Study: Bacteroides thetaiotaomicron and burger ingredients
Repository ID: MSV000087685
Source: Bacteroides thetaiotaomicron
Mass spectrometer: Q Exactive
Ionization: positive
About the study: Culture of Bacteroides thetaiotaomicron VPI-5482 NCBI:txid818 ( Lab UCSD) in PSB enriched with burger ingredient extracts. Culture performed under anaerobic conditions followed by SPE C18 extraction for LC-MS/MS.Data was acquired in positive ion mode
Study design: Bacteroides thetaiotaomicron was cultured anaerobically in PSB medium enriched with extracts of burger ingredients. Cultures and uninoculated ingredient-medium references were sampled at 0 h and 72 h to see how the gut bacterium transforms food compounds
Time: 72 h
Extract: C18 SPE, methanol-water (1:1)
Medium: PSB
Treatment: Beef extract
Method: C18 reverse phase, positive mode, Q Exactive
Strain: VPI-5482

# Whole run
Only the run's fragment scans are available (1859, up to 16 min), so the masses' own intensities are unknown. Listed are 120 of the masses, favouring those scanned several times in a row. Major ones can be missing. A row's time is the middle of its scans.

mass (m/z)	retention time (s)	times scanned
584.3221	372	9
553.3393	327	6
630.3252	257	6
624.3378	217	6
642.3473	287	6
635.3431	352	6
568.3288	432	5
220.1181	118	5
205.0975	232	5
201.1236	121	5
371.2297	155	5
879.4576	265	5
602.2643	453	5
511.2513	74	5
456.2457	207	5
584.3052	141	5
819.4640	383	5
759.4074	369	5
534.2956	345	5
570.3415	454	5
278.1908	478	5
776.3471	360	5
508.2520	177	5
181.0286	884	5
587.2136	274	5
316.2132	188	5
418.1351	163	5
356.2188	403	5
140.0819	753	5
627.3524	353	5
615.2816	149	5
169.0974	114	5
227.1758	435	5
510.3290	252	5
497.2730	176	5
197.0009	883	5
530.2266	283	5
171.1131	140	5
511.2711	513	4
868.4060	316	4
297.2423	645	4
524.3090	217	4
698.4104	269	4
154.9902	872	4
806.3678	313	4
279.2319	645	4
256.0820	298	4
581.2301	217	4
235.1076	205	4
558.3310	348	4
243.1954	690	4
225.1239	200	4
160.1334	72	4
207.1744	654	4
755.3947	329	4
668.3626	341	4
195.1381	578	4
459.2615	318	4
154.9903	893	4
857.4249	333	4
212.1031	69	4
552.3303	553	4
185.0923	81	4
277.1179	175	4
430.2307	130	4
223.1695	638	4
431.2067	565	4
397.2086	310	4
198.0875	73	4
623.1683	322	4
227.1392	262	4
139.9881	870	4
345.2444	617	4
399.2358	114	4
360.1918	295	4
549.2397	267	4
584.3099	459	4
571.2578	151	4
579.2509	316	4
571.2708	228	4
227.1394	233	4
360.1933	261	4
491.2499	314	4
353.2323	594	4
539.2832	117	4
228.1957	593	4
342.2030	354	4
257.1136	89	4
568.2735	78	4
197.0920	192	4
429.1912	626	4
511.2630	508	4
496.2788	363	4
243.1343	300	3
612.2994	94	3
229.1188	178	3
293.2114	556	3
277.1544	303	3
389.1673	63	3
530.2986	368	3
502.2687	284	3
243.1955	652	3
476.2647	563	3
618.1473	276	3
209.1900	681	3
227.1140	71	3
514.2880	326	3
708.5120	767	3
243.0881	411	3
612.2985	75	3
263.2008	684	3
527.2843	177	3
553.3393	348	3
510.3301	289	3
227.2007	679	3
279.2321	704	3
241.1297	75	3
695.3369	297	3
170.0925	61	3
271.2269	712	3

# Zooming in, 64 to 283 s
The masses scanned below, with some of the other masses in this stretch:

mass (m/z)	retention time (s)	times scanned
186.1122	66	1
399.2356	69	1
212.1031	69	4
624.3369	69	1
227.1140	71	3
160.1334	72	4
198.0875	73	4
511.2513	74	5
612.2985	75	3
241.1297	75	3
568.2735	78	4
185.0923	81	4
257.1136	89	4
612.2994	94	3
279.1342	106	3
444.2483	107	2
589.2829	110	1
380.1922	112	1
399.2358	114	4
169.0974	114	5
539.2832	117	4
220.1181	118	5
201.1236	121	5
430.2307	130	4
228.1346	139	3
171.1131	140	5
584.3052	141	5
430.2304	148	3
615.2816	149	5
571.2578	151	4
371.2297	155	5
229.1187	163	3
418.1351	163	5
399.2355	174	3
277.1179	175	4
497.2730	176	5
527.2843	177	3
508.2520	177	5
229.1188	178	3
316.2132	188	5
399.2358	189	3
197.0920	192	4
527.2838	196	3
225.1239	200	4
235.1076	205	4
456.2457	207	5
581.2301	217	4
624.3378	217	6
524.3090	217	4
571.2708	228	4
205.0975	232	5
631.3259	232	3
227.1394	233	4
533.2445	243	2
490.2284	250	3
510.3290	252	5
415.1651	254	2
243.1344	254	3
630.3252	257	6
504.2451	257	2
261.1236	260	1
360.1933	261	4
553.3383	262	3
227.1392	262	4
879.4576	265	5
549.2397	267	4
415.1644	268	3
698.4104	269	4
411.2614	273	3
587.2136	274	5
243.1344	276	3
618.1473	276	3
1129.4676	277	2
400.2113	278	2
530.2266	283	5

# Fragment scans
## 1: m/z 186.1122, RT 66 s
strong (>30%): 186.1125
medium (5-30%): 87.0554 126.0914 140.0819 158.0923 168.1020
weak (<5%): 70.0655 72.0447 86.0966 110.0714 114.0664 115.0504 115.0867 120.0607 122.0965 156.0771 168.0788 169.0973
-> The ion is C9H16NO3+.

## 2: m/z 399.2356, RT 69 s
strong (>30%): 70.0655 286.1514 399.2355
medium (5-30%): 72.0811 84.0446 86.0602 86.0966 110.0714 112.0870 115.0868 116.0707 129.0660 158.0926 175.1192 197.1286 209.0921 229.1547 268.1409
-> Probably not a sample metabolite as such: magnesium adduct ion, MgC18H35N2O6+. (p = 0.51)

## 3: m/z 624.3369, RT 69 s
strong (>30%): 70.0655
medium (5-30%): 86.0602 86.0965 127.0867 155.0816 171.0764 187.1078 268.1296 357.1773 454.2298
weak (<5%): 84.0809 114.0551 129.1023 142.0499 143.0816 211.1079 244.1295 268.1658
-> Best ion formula, uncertain: C28H46N7O9+. This ion alone may not settle the call. (p = 0.80).
Fragment ions:
- 70.0655 C4H8N+
- 86.0602 C4H8NO+
- 86.0965 C5H12N+
- 127.0867 C6H11N2O+
- 155.0816 C7H11N2O2+
- 171.0764 C7H11N2O3+
- 187.1078 C8H15N2O3+
- 244.1295 C10H18N3O4+
- 357.1773 C15H25N4O6+
- 454.2298 C20H32N5O7+

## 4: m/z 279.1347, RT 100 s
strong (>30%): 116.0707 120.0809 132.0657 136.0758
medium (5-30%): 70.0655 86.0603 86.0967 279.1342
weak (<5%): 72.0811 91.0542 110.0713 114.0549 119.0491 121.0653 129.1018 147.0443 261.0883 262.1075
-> Likely tyrosyl-proline, NC(Cc1ccc(O)cc1)C(=O)N1CCCC1C(=O)O or a close isomer (C14H18N2O4, [M+H]+). (p = 0.71).
Chance of each structure for C14H18N2O4 [M+H]+:
- 0.32 tyrosyl-proline, NC(Cc1ccc(O)cc1)C(=O)N1CCCC1C(=O)O
- 0.12 NC(Cc1ccccc1)C(=O)N1CC(O)CC1C(=O)O
- 0.56 none of these
Fragment ions:
- 70.0655 C4H8N+
- 86.0603 C4H8NO+
- 86.0967 C5H12N+
- 114.0549 C5H8NO2+
- 116.0707 C5H10NO2+
- 120.0809 C8H10N+
- 132.0657 C5H10NO3+
- 136.0758 C8H10NO+
- 147.0443 C9H7O2+
- 262.1075 C14H16NO4+
- 279.1342 precursor

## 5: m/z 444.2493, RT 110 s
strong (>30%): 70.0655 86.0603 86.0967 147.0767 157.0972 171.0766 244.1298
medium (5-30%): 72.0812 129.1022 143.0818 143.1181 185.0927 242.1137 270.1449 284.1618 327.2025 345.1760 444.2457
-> Ranked ion formulas (unconfirmed): C24H34N3O5+ 0.39. Low-mass fragments fit 171.0766 C7H11N2O3+, 147.0767 C5H11N2O3+, 143.1181 C7H15N2O+, 143.0818 C6H11N2O2+, 86.0967 C5H12N+, 86.0603 C4H8NO+, 72.0812 C4H10N+, 70.0655 C4H8N+.

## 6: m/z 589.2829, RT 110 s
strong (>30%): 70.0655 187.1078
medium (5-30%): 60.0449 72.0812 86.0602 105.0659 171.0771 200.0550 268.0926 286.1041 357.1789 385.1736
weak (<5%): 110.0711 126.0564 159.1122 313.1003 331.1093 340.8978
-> Ion C24H41N6O11+, likely [M+H]+ of C24H40N6O11; structure open. (p = 0.89).
Fragment ions:
- 60.0449 C2H6NO+
- 70.0655 C4H8N+
- 72.0812 C4H10N+
- 86.0602 C4H8NO+
- 105.0659 C3H9N2O2+
- 110.0711 C5H8N3+
- 159.1122 C7H15N2O2+
- 171.0771 C7H11N2O3+
- 187.1078 C8H15N2O3+
- 200.0550 C8H10NO5+
- 268.0926 C11H14N3O5+
- 286.1041 C11H16N3O6+
- 313.1003 C8H17N4O9+
- 331.1093 C8H19N4O10+

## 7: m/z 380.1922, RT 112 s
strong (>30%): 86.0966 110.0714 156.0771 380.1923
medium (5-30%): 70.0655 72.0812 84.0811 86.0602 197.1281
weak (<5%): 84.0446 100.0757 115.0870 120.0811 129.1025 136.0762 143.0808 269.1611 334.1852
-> Best ion formula, uncertain: C17H26N5O5+. (p = 0.74).
Fragment ions:
- 70.0655 C4H8N+
- 72.0812 C4H10N+
- 84.0446 C4H6NO+
- 84.0811 C5H10N+
- 86.0602 C4H8NO+
- 86.0966 C5H12N+
- 110.0714 C5H8N3+
- 129.1025 C6H13N2O+
- 156.0771 C6H10N3O2+
- 197.1281 C10H17N2O2+
- 380.1923 precursor

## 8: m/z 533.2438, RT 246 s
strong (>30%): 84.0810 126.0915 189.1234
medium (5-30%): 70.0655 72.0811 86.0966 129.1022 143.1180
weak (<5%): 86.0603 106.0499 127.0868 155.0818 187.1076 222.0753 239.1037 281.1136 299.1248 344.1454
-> The ion is C22H37N4O11+. (p = 0.95).
Fragment ions:
- 70.0655 C4H8N+
- 72.0811 C4H10N+
- 84.0810 C5H10N+
- 86.0966 C5H12N+
- 126.0915 C7H12NO+
- 129.1022 C6H13N2O+
- 143.1180 C7H15N2O+
- 187.1076 C8H15N2O3+
- 189.1234 C8H17N2O3+

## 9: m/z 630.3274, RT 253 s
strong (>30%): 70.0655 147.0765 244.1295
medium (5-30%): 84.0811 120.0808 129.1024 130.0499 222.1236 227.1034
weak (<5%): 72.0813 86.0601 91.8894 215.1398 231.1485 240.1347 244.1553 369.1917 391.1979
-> Ion C30H44N7O8+, likely [M+H]+ of C30H43N7O8; structure open. (p = 0.98). Class: Polypeptides.
Chance of each structure for C30H43N7O8 [M+H]+:
- 0.23 NCCCCC(NC(=O)C1CCC(=O)N1)C(=O)NC(Cc1ccccc1)C(=O)N1CCCC1C(=O)NC(CCC(N)=O)C(=O)O (in silico)
- 0.77 none of these
Fragment ions:
- 70.0655 C4H8N+
- 84.0811 C5H10N+
- 120.0808 C8H10N+
- 129.1024 C6H13N2O+
- 130.0499 C5H8NO3+
- 147.0765 C5H11N2O3+
- 222.1236 C11H16N3O2+
- 240.1347 C11H18N3O3+
- 244.1295 C10H18N3O4+
- 391.1979 C19H27N4O5+

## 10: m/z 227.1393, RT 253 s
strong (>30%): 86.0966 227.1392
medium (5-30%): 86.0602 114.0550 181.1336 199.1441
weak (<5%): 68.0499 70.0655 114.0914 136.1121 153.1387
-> The ion is C11H19N2O3+. (p = 1.00). Class: Carboxylic acids and derivatives.
Fragment ions:
- 68.0499 C4H6N+
- 86.0602 C4H8NO+
- 86.0966 C5H12N+
- 114.0550 C5H8NO2+
- 136.1121 C9H14N+
- 153.1387 C9H17N2+
- 181.1336 C10H17N2O+
- 199.1441 C10H19N2O2+
- 227.1392 precursor

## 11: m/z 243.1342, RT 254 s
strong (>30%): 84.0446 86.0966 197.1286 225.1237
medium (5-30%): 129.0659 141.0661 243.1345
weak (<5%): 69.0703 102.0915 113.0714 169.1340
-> Ion C11H19N2O4+, likely [M+H]+ of C11H18N2O4; structure open. (p = 0.84). Class: Carboxylic acids and derivatives.
Chance of each structure for C11H18N2O4 [M+H]+:
- 0.07 3-(5-butan-2-yl-3,6-dioxopiperazin-2-yl)propanoic acid, CCC(C)C1NC(=O)C(CCC(=O)O)NC1=O
- 0.06 PyroglutamylIsoleucine, CCC(C)C(NC(=O)C1CCC(=O)N1)C(=O)O
- 0.05 Pyroglutamylleucine, CC(C)CC(NC(=O)C1CCC(=O)N1)C(=O)O
- 0.82 none of these
Fragment ions:
- 69.0703 C5H9+
- 84.0446 C4H6NO+
- 86.0966 C5H12N+
- 129.0659 C5H9N2O2+
- 141.0661 C6H9N2O2+
- 197.1286 C10H17N2O2+
- 225.1237 C11H17N2O3+
- 243.1345 precursor

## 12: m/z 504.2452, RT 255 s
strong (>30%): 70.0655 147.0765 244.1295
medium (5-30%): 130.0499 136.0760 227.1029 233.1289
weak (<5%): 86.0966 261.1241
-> The ion is C24H34N5O7+. (p = 1.00). Class: Polypeptides.
Fragment ions:
- 70.0655 C4H8N+
- 130.0499 C5H8NO3+
- 136.0760 C8H10NO+
- 147.0765 C5H11N2O3+
- 227.1029 C10H15N2O4+
- 233.1289 C13H17N2O2+
- 244.1295 C10H18N3O4+
- 261.1241 C14H17N2O3+

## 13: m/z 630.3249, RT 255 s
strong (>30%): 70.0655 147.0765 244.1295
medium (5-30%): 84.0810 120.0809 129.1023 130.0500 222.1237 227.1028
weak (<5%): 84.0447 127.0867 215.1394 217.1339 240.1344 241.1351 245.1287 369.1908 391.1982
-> Ion C30H44N7O8+, likely [M+H]+ of C30H43N7O8; structure open. (p = 0.99). Class: Polypeptides.
Chance of each structure for C30H43N7O8 [M+H]+:
- 0.23 NCCCCC(NC(=O)C1CCC(=O)N1)C(=O)NC(Cc1ccccc1)C(=O)N1CCCC1C(=O)NC(CCC(N)=O)C(=O)O (in silico)
- 0.77 none of these
Fragment ions:
- 70.0655 C4H8N+
- 84.0810 C5H10N+
- 120.0809 C8H10N+
- 129.1023 C6H13N2O+
- 130.0500 C5H8NO3+
- 147.0765 C5H11N2O3+
- 222.1237 C11H16N3O2+
- 227.1028 C10H15N2O4+
- 240.1344 C11H18N3O3+
- 244.1295 C10H18N3O4+
- 391.1982 C19H27N4O5+

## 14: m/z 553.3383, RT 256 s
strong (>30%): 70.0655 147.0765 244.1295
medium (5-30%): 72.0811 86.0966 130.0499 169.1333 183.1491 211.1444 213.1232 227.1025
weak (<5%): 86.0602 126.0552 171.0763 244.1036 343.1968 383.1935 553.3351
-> Ion C26H45N6O7+, likely [M+H]+ of C26H44N6O7; structure open. (p = 0.98).
Chance of each structure for C26H44N6O7 [M+H]+:
- 0.54 CC(C)CC(N)C(=O)N1CCCC1C(=O)NC(C(=O)N1CCCC1C(=O)NC(CCC(N)=O)C(=O)O)C(C)C
- 0.46 none of these
Fragment ions:
- 70.0655 C4H8N+
- 72.0811 C4H10N+
- 86.0602 C4H8NO+
- 86.0966 C5H12N+
- 130.0499 C5H8NO3+
- 147.0765 C5H11N2O3+
- 169.1333 C9H17N2O+
- 171.0763 C7H11N2O3+
- 183.1491 C10H19N2O+
- 211.1444 C11H19N2O2+
- 213.1232 C10H17N2O3+
- 227.1025 C10H15N2O4+
- 244.1295 C10H18N3O4+
- 553.3351 precursor

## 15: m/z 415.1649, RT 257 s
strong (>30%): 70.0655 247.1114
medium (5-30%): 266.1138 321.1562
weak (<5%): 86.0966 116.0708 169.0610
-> Ion C17H27N4O6S+, likely [M+H]+ of C17H26N4O6S; structure open. (p = 0.96).
Chance of each structure for C17H26N4O6S [M+H]+:
- 0.21 CSCCC(NC(=O)C1CCCN1C(=O)CNC(=O)C1CCC(=O)N1)C(=O)O (in silico)
- 0.79 none of these
Fragment ions:
- 70.0655 C4H8N+
- 247.1114 C10H19N2O3S+
- 266.1138 C12H16N3O4+
- 321.1562 C15H21N4O4+

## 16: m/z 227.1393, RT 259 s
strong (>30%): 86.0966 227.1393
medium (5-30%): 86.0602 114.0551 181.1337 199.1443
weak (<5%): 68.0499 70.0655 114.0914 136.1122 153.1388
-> Ion C11H19N2O3+, likely [M+H]+ of C11H18N2O3; structure open. (p = 0.96). Class: Carboxylic acids and derivatives.
Chance of each structure for C11H18N2O3 [M+H]+:
- 0.27 CC(C)CC1NC(=O)C2C(O)CCN2C1=O
- 0.12 cyclo(L-Leu-L-4-Hyp), CC(C)CC1NC(=O)C2CC(O)CN2C1=O
- 0.09 cyclo(2-Hydroxy-Pro-Leu), CC(C)CC1NC(=O)C2(O)CCCN2C1=O
- 0.06 CCC(C)C1NC(=O)C2C(O)CCN2C1=O
- 0.06 CC(C)CC1N=C(O)C2CCC(O)N2C1=O
- 0.40 none of these
Fragment ions:
- 68.0499 C4H6N+
- 86.0602 C4H8NO+
- 86.0966 C5H12N+
- 114.0551 C5H8NO2+
- 136.1122 C9H14N+
- 153.1388 C9H17N2+
- 181.1337 C10H17N2O+
- 199.1443 C10H19N2O2+
- 227.1393 precursor

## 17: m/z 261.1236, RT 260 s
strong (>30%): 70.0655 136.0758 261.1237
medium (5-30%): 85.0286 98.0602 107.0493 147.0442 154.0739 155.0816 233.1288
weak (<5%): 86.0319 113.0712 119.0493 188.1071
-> Putatively cyclo(tyrosyl-prolyl) (C14H16N2O3, [M+H]+): O=C1C(Cc2ccc(O)cc2)N=C(O)C2CCCN12.
Fragment ions:
- 70.0655 C4H8N+ pyrrolinium (proline/pyrrolidine immonium)
- 98.0602 C5H8NO+
- 107.0493 C7H7O+ hydroxybenzyl
- 113.0712 C5H9N2O+
- 119.0493 C8H7O+
- 136.0758 C8H10NO+ tyrosine immonium
- 147.0442 C9H7O2+
- 155.0816 C7H11N2O2+ from *C1N=C(O)C2CCCN2C1=O
- 188.1071 C12H14NO+
- 233.1288 C13H17N2O2+
- 261.1237 precursor

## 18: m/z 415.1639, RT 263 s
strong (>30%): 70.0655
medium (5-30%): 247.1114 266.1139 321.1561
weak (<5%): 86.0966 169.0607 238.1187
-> Ion C17H27N4O6S+, likely [M+H]+ of C17H26N4O6S; structure open. (p = 0.96).
Chance of each structure for C17H26N4O6S [M+H]+:
- 0.21 CSCCC(NC(=O)C1CCCN1C(=O)CNC(=O)C1CCC(=O)N1)C(=O)O (in silico)
- 0.79 none of these
Fragment ions:
- 70.0655 C4H8N+
- 247.1114 C10H19N2O3S+
- 266.1139 C12H16N3O4+
- 321.1561 C15H21N4O4+

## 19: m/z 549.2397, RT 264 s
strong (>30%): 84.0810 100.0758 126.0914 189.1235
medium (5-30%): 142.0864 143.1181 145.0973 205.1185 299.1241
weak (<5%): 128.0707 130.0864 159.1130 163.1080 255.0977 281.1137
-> Ion C22H37N4O12+, likely [M+H]+ of C22H36N4O12; structure open. (p = 0.99).
Chance of each structure for C22H36N4O12 [M+H]+:
- 0.16 CC(=O)NCCCCC(NC(=O)CC(O)(CC(=O)NC(CCCCN(O)C(C)=O)C(=O)O)C(=O)O)C(=O)O (in silico)
- 0.84 none of these
Fragment ions:
- 84.0810 C5H10N+
- 100.0758 C5H10NO+
- 126.0914 C7H12NO+
- 142.0864 C7H12NO2+
- 143.1181 C7H15N2O+
- 145.0973 C6H13N2O2+
- 159.1130 C7H15N2O2+
- 189.1235 C8H17N2O3+
- 205.1185 C8H17N2O4+
- 281.1137 C13H17N2O5+
- 299.1241 C13H19N2O6+

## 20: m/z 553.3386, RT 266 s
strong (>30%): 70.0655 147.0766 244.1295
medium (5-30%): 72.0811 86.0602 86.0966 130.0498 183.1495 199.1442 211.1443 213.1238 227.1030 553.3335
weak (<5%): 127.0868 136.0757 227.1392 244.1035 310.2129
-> Ion C26H45N6O7+, likely [M+H]+ of C26H44N6O7; structure open. (p = 0.98).
Chance of each structure for C26H44N6O7 [M+H]+:
- 0.54 CC(C)CC(N)C(=O)N1CCCC1C(=O)NC(C(=O)N1CCCC1C(=O)NC(CCC(N)=O)C(=O)O)C(C)C
- 0.46 none of these
Fragment ions:
- 70.0655 C4H8N+
- 72.0811 C4H10N+
- 86.0602 C4H8NO+
- 86.0966 C5H12N+
- 127.0868 C6H11N2O+
- 130.0498 C5H8NO3+
- 147.0766 C5H11N2O3+
- 183.1495 C10H19N2O+
- 199.1442 C10H19N2O2+
- 211.1443 C11H19N2O2+
- 213.1238 C10H17N2O3+
- 227.1030 C10H15N2O4+
- 227.1392 C11H19N2O3+
- 244.1295 C10H18N3O4+
- 553.3335 precursor

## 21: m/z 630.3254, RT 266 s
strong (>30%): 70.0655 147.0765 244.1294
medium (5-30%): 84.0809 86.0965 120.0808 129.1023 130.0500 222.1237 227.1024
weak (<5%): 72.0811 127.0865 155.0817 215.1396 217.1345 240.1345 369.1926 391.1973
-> Ion C30H44N7O8+, likely [M+H]+ of C30H43N7O8; structure open. (p = 0.99).
Chance of each structure for C30H43N7O8 [M+H]+:
- 0.23 NCCCCC(NC(=O)C1CCC(=O)N1)C(=O)NC(Cc1ccccc1)C(=O)N1CCCC1C(=O)NC(CCC(N)=O)C(=O)O (in silico)
- 0.77 none of these
Fragment ions:
- 70.0655 C4H8N+
- 84.0809 C5H10N+
- 86.0965 C5H12N+
- 120.0808 C8H10N+
- 129.1023 C6H13N2O+
- 130.0500 C5H8NO3+
- 147.0765 C5H11N2O3+
- 222.1237 C11H16N3O2+
- 227.1024 C10H15N2O4+
- 240.1345 C11H18N3O3+
- 244.1294 C10H18N3O4+
- 391.1973 C19H27N4O5+

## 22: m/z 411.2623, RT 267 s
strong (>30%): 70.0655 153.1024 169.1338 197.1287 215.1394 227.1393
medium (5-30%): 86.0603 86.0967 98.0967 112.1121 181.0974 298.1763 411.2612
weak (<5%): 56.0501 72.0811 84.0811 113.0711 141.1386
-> Ion C20H35N4O5+, likely [M+H]+ of C20H34N4O5; structure open. (p = 0.88).
Fragment ions:
- 56.0501 C3H6N+
- 70.0655 C4H8N+
- 72.0811 C4H10N+
- 86.0603 C4H8NO+
- 86.0967 C5H12N+
- 98.0967 C6H12N+
- 112.1121 C7H14N+
- 141.1386 C8H17N2+
- 153.1024 C8H13N2O+
- 169.1338 C9H17N2O+
- 181.0974 C9H13N2O2+
- 197.1287 C10H17N2O2+
- 215.1394 C10H19N2O3+
- 227.1393 C11H19N2O3+
- 298.1763 C14H24N3O4+
- 411.2612 precursor

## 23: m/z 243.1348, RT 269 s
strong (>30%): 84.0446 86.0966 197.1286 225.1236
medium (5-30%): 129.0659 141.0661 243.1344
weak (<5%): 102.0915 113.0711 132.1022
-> Ion C11H19N2O4+, likely [M+H]+ of C11H18N2O4; structure open. (p = 0.84).
Chance of each structure for C11H18N2O4 [M+H]+:
- 0.07 3-(5-butan-2-yl-3,6-dioxopiperazin-2-yl)propanoic acid, CCC(C)C1NC(=O)C(CCC(=O)O)NC1=O
- 0.06 PyroglutamylIsoleucine, CCC(C)C(NC(=O)C1CCC(=O)N1)C(=O)O
- 0.05 Pyroglutamylleucine, CC(C)CC(NC(=O)C1CCC(=O)N1)C(=O)O
- 0.82 none of these
Fragment ions:
- 84.0446 C4H6NO+
- 86.0966 C5H12N+
- 129.0659 C5H9N2O2+
- 141.0661 C6H9N2O2+
- 197.1286 C10H17N2O2+
- 225.1236 C11H17N2O3+
- 243.1344 precursor

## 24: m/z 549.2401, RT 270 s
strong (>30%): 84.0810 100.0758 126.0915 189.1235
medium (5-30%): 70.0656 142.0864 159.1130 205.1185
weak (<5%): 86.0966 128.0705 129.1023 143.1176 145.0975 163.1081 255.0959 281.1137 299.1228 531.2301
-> Ion C22H37N4O12+, likely [M+H]+ of C22H36N4O12; structure open. (p = 0.99). Class: Carboxylic acids and derivatives.
Chance of each structure for C22H36N4O12 [M+H]+:
- 0.16 CC(=O)NCCCCC(NC(=O)CC(O)(CC(=O)NC(CCCCN(O)C(C)=O)C(=O)O)C(=O)O)C(=O)O (in silico)
- 0.84 none of these
Fragment ions:
- 70.0656 C4H8N+
- 84.0810 C5H10N+
- 100.0758 C5H10NO+
- 126.0915 C7H12NO+
- 142.0864 C7H12NO2+
- 143.1176 C7H15N2O+
- 145.0975 C6H13N2O2+
- 159.1130 C7H15N2O2+
- 189.1235 C8H17N2O3+
- 205.1185 C8H17N2O4+
- 299.1228 C13H19N2O6+

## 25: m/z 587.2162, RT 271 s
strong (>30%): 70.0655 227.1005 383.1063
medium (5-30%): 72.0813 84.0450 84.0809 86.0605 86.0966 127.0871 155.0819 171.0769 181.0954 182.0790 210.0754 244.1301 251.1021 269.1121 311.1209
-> Best structure, with high confidence: Aerobactin, CC(=O)N(O)CCCCC(NC(=O)CC(O)(CC(=O)NC(CCCCN(O)C(C)=O)C(=O)O)C(=O)O)C(=O)O (C22H36N4O13, [M+Na]+). (p = 0.90). Class: Carboxylic acids and derivatives. This ion alone may not settle the call.
Fragment ions:
- 70.0655 C4H8N+
- 72.0813 C4H10N+
- 84.0450 C4H6NO+
- 84.0809 C5H10N+
- 86.0605 C4H8NO+
- 86.0966 C5H12N+
- 127.0871 C6H11N2O+
- 155.0819 C7H11N2O2+
- 171.0769 C7H11N2O3+
- 181.0954 C7H14N2NaO2+
- 182.0790 C7H13NNaO3+
- 227.1005 C8H16N2NaO4+
- 251.1021 C12H15N2O4+
- 269.1121 C10H18N2NaO5+

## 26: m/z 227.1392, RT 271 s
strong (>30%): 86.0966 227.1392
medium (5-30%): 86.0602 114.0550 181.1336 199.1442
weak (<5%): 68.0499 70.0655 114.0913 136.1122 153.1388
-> The ion is C11H19N2O3+. (p = 1.00). Class: Carboxylic acids and derivatives.
Fragment ions:
- 68.0499 C4H6N+
- 86.0602 C4H8NO+
- 86.0966 C5H12N+
- 114.0550 C5H8NO2+
- 136.1122 C9H14N+
- 153.1388 C9H17N2+
- 181.1336 C10H17N2O+
- 199.1442 C10H19N2O2+
- 227.1392 precursor

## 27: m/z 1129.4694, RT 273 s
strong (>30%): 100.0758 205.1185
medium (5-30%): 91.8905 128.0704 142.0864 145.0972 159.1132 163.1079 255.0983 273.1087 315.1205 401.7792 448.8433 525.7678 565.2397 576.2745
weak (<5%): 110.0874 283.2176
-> The ion is C44H73N8O26+. (p = 0.99). Class: Carboxylic acids and derivatives.
Fragment ions:
- 100.0758 C5H10NO+
- 128.0704 C6H10NO2+
- 142.0864 C7H12NO2+
- 145.0972 C6H13N2O2+
- 159.1132 C7H15N2O2+
- 163.1079 C6H15N2O3+
- 205.1185 C8H17N2O4+
- 283.2176 C19H27N2+

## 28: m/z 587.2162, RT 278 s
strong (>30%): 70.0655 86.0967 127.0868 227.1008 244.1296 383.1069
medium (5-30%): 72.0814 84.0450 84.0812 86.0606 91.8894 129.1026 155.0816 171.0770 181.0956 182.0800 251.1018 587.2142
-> [M+Na]+ of C22H36N4O13, probably Aerobactin, CC(=O)N(O)CCCCC(NC(=O)CC(O)(CC(=O)NC(CCCCN(O)C(C)=O)C(=O)O)C(=O)O)C(=O)O. This ion alone may not settle the call. (p = 0.89).
Fragment ions:
- 70.0655 C4H8N+
- 72.0814 C4H10N+
- 84.0450 C4H6NO+
- 84.0812 C5H10N+
- 86.0606 C4H8NO+
- 86.0967 C5H12N+
- 127.0868 C6H11N2O+
- 129.1026 C6H13N2O+
- 155.0816 C7H11N2O2+
- 171.0770 C7H11N2O3+
- 181.0956 C7H14N2NaO2+
- 227.1008 C8H16N2NaO4+
- 244.1296 C10H18N3O4+
- 587.2142 precursor

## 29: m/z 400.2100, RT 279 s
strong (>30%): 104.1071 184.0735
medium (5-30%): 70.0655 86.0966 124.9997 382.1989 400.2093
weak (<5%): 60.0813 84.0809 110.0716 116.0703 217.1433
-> Tentatively the lipid LPC 8:0;O (C16H34NO8P, [M+H]+). (p = 0.62).
Fragment ions:
- 70.0655 C4H8N+
- 86.0966 C5H12N+
- 104.1071 C5H14NO+
- 124.9997 C2H6O4P+
- 184.0735 C5H15NO4P+
- 382.1989 C16H33NO7P+
- 400.2093 precursor

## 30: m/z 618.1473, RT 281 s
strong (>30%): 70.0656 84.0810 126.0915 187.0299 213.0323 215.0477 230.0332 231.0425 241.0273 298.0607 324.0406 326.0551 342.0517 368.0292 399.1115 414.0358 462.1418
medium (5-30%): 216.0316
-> Low-mass fragments fit 126.0915 C7H12NO+, 84.0810 C5H10N+, 70.0656 C4H8N+.

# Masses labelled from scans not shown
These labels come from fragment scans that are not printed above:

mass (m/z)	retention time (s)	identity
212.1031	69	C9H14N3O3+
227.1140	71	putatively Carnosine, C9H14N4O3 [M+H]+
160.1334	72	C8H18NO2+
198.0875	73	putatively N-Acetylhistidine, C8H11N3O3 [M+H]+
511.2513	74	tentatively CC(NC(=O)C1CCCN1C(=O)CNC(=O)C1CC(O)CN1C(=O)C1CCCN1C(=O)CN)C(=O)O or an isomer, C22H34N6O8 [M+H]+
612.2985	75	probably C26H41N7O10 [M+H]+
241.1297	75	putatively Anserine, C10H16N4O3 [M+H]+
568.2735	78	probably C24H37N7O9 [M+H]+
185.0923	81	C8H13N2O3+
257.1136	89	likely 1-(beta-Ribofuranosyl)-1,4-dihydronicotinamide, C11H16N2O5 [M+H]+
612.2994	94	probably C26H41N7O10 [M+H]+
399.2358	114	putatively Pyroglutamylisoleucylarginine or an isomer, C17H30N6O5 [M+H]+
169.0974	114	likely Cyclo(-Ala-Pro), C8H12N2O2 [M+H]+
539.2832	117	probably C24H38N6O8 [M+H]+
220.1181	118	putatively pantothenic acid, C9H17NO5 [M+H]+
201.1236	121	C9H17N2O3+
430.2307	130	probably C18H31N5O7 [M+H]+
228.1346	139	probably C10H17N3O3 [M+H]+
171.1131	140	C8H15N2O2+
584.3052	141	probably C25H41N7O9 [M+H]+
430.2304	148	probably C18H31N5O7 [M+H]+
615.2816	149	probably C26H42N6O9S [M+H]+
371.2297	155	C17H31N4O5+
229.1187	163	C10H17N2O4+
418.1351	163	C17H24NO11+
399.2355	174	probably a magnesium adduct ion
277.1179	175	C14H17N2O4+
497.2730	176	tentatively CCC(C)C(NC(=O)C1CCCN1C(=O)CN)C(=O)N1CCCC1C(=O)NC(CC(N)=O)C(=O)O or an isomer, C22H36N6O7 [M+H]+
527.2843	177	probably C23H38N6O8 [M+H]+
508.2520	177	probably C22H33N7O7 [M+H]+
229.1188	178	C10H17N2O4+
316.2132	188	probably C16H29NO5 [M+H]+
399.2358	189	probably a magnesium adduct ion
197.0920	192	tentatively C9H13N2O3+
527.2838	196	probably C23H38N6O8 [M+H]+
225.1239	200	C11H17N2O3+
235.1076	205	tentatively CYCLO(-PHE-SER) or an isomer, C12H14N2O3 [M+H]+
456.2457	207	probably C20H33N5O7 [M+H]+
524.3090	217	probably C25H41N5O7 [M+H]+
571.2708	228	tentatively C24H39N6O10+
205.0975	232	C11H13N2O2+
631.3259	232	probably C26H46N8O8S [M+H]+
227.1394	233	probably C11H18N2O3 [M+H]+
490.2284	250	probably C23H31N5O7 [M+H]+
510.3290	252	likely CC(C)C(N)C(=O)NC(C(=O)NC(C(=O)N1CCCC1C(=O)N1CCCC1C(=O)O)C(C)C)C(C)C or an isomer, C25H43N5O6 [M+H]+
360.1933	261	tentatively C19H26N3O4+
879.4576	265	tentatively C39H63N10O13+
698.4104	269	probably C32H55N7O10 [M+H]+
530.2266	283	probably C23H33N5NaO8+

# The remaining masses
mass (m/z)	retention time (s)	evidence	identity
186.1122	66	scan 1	probably C9H16NO3+
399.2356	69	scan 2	probably a magnesium adduct ion
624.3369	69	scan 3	tentatively C28H46N7O9+
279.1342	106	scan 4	likely tyrosyl-proline or an isomer, C14H18N2O4 [M+H]+
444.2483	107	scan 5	unknown
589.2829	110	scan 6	probably C24H40N6O11 [M+H]+
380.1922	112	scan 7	tentatively C17H26N5O5+
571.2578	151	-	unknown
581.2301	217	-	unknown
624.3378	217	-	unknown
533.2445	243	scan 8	C22H37N4O11+
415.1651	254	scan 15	probably C17H26N4O6S [M+H]+
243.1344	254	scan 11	probably C11H18N2O4 [M+H]+
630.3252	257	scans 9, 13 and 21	probably C30H43N7O8 [M+H]+
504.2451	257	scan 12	C24H34N5O7+
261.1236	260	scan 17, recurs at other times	putatively cyclo(tyrosyl-prolyl), C14H16N2O3 [M+H]+ (perhaps background, or a peak's tail)
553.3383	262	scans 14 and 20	probably C26H44N6O7 [M+H]+
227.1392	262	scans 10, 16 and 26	probably C11H18N2O3 [M+H]+
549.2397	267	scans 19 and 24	probably C22H36N4O12 [M+H]+
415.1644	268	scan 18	probably C17H26N4O6S [M+H]+
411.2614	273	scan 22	probably C20H34N4O5 [M+H]+
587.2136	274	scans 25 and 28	likely Aerobactin, C22H36N4O13 [M+Na]+
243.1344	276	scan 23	probably C11H18N2O4 [M+H]+
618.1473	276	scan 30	unknown
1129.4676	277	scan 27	C44H73N8O26+
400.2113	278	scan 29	tentatively LPC 8:0;O, C16H34NO8P [M+H]+